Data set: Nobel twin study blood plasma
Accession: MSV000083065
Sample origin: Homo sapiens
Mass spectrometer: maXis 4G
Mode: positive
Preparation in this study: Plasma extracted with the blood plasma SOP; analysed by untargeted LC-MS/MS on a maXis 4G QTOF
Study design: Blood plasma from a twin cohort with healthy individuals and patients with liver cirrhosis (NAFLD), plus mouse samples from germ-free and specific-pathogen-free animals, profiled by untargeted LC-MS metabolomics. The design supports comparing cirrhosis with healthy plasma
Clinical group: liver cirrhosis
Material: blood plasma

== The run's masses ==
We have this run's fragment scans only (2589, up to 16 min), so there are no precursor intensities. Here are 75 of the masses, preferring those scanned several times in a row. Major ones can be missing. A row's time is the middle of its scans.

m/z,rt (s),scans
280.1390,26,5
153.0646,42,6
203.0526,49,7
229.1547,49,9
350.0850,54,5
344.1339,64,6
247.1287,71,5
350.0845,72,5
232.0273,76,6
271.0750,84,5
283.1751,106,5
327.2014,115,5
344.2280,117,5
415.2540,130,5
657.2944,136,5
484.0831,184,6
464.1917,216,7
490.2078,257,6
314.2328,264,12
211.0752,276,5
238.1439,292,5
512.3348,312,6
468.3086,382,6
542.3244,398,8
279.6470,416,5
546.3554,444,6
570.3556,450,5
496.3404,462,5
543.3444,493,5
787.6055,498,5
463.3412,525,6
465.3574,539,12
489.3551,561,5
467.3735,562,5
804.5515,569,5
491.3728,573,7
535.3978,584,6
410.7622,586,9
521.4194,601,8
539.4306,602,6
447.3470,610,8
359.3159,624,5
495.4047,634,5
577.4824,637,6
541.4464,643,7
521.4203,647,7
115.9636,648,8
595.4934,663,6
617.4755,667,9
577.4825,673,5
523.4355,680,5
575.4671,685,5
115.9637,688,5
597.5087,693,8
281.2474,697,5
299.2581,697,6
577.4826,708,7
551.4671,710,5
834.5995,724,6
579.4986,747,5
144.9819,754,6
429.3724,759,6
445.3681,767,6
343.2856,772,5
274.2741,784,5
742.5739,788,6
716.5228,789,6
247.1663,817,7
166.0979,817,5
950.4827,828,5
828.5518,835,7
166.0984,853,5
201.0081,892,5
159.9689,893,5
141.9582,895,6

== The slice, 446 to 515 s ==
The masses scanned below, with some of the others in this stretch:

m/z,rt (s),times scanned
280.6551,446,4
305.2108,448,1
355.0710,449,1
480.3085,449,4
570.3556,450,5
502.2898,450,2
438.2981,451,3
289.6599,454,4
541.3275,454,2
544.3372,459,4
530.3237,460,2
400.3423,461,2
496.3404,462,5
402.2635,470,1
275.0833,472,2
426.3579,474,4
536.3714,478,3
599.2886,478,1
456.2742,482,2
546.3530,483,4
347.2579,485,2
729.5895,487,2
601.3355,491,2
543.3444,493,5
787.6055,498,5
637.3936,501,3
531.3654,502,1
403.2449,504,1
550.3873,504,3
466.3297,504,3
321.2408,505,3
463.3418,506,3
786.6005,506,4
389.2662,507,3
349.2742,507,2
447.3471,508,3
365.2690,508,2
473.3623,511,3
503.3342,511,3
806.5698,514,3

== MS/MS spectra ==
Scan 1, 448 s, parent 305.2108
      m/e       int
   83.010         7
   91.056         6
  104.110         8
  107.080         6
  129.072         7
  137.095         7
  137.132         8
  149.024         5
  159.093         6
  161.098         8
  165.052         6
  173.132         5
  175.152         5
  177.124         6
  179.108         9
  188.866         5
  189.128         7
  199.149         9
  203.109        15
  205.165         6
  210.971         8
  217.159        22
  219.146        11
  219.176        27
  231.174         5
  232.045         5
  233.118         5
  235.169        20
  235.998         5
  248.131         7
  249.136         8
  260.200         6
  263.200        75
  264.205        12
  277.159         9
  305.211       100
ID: The ion is C19H29O3+.
Fragment ions:
  m/z 137.132 C10H17+
  m/z 149.024 C8H5O3+
  m/z 173.132 C13H17+
  m/z 217.159 C15H21O+ (loss of C4H8O2)
  m/z 231.174 C16H23O+ (loss of C3H6O2)
  m/z 235.169 C15H23O2+ (loss of C4H6O)
  m/z 263.200 C17H27O2+ (loss of C2H2O)
  m/z 305.211 C19H29O3+ precursor

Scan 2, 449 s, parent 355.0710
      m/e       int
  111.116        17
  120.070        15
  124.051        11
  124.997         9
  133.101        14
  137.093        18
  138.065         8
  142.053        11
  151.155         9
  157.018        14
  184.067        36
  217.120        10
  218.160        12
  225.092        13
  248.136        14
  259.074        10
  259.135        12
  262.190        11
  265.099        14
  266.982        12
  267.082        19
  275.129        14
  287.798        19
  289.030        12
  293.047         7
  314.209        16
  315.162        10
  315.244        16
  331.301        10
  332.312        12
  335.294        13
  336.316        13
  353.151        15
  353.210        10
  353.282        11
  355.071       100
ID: The ion is C18H17ClNaO4+. This ion alone may not settle the call. Much of the strong signal is not assigned to this ion.

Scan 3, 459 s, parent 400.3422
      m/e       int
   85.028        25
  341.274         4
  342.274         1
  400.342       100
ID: The ion is C23H46NO4+. Class: Fatty Acyls.
Fragment ions:
  m/z 85.028 C4H5O2+
  m/z 400.342 C23H46NO4+ precursor

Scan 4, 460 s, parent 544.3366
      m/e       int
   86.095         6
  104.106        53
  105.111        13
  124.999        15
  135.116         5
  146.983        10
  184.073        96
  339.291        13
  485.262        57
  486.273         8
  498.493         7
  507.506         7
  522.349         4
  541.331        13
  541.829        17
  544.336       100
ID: The ion is C26H52NNaO7P+. Class: Glycerophospholipids.
Fragment ions:
  m/z 104.106 C5H14NO+
  m/z 135.116 C10H15+
  m/z 146.983 C4H4O4P+
  m/z 339.291 C24H37N+•
  m/z 485.262 C23H43NaO7P+ (loss of C3H9N)
  m/z 544.336 C26H52NNaO7P+ precursor

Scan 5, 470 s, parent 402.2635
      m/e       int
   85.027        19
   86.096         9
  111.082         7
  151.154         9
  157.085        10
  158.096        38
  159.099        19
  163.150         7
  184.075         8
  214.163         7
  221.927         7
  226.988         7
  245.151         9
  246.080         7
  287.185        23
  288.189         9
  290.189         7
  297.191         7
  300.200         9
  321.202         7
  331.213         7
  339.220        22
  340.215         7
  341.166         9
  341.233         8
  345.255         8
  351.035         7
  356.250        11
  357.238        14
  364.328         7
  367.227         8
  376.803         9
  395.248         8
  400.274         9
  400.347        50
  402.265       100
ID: By mass alone: 158.096 C11H12N+, 157.085 C8H13O3+, 86.096 C5H12N+. No confident formula. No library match.

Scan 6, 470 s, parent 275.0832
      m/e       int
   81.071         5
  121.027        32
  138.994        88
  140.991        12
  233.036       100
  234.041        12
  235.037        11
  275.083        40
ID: Tentatively (4-chlorophenyl)-(4-propan-2-yloxyphenyl)methanone, CC(C)Oc1ccc(C(=O)c2ccc(Cl)cc2)cc1 or a related isomer (C16H15ClO2, [M+H]+). Class: Benzene and substituted derivatives.
Fragment ions:
  m/z 121.027 C7H5O2+
  m/z 138.994 C7H4ClO+
  m/z 233.036 C13H10ClO2+ (loss of C3H6)
  m/z 275.083 C16H16ClO2+ precursor
Chance of each structure for C16H15ClO2 [M+H]+:
  (4-chlorophenyl)-(4-propan-2-yloxyphenyl)methanone, CC(C)Oc1ccc(C(=O)c2ccc(Cl)cc2)cc1 (0.32)
  (3-chlorophenyl)-(4-propan-2-yloxyphenyl)methanone, CC(C)Oc1ccc(C(=O)c2cccc(Cl)c2)cc1 (0.15)
  (2-chlorophenyl)-(4-propan-2-yloxyphenyl)methanone, CC(C)Oc1ccc(C(=O)c2ccccc2Cl)cc1 (0.12)
  other (0.41)

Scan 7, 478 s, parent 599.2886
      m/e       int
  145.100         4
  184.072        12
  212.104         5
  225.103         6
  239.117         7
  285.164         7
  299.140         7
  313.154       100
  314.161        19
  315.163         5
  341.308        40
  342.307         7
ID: C34H39N4O6+; most likely C34H38N4O6 as [M+H]+. No structure assigned. Class: Tetrapyrroles and derivatives.
Fragment ions:
  m/z 145.100 C11H13+
  m/z 239.117 C15H15N2O+
  m/z 313.154 C18H21N2O3+
  m/z 314.161 C18H22N2O3+•
Chance of each structure for C34H38N4O6 [M+H]+:
  C=CC1=C(C)C(=Cc2[nH]c(Cc3[nH]c(C=C4NC(=O)C(C)=C4C=C)c(C)c3CCC(=O)O)c(CCC(=O)OC)c2C)NC1=O (0.17)
  C=CC1=C(C)C(=O)NC1=Cc1[nH]c(C(C)c2[nH]c(C=C3NC(=O)C(C)=C3C=C)c(C)c2CCC(=O)O)c(CCC(=O)O)c1C (0.10)
  C=CC1=C(C)C(=Cc2[nH]c(Cc3[nH]c(C=C4NC(=O)C(C)=C4C=C)c(C)c3CCC(=O)OC)c(CCC(=O)O)c2C)NC1=O (0.08)
  C=CC1=C(C)C(=O)NC1=Cc1[nH]c(Cc2[nH]c(C=C3NC(=O)C(C)=C3C=C)c(C)c2CCC(=O)OC)c(CCC(=O)O)c1C (0.05)
  other (0.60)

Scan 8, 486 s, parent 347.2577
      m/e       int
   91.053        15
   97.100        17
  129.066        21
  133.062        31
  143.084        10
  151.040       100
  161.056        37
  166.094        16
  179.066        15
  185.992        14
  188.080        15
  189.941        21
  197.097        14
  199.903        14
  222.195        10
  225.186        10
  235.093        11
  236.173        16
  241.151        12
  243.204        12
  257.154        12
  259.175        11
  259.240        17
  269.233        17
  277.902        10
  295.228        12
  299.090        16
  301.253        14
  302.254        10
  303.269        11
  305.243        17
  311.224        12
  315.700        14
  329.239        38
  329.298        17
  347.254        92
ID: Neutral losses: CH2O2 to 301.253. By mass alone: 129.066 C5H9N2O2+. No confident formula. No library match.

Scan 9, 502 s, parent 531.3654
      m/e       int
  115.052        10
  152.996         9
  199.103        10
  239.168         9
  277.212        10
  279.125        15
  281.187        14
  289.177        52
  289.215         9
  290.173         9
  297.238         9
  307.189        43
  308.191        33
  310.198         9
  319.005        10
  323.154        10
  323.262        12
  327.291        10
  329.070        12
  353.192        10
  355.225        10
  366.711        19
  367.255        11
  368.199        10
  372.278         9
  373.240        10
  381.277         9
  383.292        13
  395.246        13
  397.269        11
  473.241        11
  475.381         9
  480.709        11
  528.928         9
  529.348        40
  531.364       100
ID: Ion formula probably C30H52NaO6+.

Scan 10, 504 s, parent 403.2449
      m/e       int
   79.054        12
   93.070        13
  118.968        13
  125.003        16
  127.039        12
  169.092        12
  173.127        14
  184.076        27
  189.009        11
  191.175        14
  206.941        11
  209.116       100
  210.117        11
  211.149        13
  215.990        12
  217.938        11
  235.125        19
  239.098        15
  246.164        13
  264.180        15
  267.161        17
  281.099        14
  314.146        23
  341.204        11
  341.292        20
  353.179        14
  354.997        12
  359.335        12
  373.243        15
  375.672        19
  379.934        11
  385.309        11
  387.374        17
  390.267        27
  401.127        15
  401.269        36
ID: By mass alone: 93.070 C7H9+, 79.054 C6H7+. No confident formula. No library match.

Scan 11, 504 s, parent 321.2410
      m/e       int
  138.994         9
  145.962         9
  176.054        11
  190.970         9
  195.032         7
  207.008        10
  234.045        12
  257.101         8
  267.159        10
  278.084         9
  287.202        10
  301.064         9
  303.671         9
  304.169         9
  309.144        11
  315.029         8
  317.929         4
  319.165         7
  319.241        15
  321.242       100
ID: Ion formula probably C20H33O3+. This scan alone may not settle the call.

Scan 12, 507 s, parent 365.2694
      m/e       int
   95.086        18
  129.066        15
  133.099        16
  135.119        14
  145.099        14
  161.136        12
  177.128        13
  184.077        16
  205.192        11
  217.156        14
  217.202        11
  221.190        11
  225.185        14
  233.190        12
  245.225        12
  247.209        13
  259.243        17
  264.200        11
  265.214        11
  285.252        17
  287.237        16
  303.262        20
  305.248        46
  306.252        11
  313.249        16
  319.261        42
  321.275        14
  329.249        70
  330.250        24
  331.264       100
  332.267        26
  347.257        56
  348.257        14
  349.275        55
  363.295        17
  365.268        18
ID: Ion formula probably C22H37O4+.

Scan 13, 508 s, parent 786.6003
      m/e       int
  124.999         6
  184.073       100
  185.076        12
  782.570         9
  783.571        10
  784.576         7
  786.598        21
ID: The ion is C44H85NO8P+. Class: Glycerophospholipids.
Fragment ions:
  m/z 124.999 C2H6O4P+
  m/z 184.073 C5H15NO4P+
  m/z 786.598 C44H85NO8P+ precursor

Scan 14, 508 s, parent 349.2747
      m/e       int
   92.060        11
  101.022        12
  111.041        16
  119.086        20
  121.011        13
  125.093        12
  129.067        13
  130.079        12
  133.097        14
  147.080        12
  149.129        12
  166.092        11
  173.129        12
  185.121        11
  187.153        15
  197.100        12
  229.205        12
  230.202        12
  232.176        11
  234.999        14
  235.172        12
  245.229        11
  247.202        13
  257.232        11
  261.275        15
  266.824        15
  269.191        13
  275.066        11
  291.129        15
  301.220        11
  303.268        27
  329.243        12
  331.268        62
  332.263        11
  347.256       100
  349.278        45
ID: The ion is C22H37O3+. This scan alone may not settle the call.

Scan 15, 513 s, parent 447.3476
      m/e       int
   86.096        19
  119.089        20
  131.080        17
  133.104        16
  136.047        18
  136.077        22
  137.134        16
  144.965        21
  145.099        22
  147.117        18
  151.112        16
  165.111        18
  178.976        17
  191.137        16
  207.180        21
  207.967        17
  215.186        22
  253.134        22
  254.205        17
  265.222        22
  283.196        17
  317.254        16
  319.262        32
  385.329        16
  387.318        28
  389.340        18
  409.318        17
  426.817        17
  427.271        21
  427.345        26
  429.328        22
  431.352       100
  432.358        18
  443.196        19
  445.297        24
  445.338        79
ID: By mass alone: 151.112 C10H15O+, 147.117 C11H15+, 86.096 C5H12N+. Commonly read as 86.096 (leucine or isoleucine immonium), though other structures fit. No confident formula. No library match.

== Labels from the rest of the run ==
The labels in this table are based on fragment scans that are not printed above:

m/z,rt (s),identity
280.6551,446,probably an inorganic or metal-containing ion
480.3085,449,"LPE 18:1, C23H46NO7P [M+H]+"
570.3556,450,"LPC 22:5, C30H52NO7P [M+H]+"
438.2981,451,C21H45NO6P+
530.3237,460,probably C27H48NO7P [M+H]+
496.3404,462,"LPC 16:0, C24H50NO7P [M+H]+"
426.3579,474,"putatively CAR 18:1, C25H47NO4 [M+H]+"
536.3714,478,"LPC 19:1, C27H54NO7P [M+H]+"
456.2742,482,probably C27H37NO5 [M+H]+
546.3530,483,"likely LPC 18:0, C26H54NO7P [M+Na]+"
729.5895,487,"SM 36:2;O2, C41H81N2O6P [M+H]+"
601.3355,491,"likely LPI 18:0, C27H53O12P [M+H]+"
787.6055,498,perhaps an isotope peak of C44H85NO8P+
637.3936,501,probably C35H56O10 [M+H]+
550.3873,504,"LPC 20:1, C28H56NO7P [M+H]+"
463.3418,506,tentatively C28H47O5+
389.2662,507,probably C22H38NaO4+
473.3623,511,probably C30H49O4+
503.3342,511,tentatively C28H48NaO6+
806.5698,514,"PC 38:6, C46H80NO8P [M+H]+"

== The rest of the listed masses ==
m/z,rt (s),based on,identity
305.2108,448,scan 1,C19H29O3+
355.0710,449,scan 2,probably C18H17ClNaO4+ (the spectrum may be mixed)
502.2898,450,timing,probably [M+Na]+ of the molecule that gives 480.3085 (LPE 18:1)
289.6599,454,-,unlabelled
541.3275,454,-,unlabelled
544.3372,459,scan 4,C26H52NNaO7P+
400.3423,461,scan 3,C23H46NO4+
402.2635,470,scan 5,unlabelled
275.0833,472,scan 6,"tentatively (4-chlorophenyl)-(4-propan-2-yloxyphenyl)methanone or an isomer, C16H15ClO2 [M+H]+"
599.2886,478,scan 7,probably C34H38N4O6 [M+H]+
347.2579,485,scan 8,unlabelled
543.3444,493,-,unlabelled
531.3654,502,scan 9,tentatively C30H52NaO6+
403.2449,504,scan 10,unlabelled
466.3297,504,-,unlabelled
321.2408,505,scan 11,tentatively C20H33O3+
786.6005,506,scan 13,C44H85NO8P+
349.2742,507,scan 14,probably C22H37O3+
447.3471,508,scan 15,unlabelled
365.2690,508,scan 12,tentatively C22H37O4+

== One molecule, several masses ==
- At 449 s, 2 masses probably come from one molecule, LPE 18:1 (C23H46NO7P): 480.3085 [M+H]+ and 502.2898 [M+Na]+.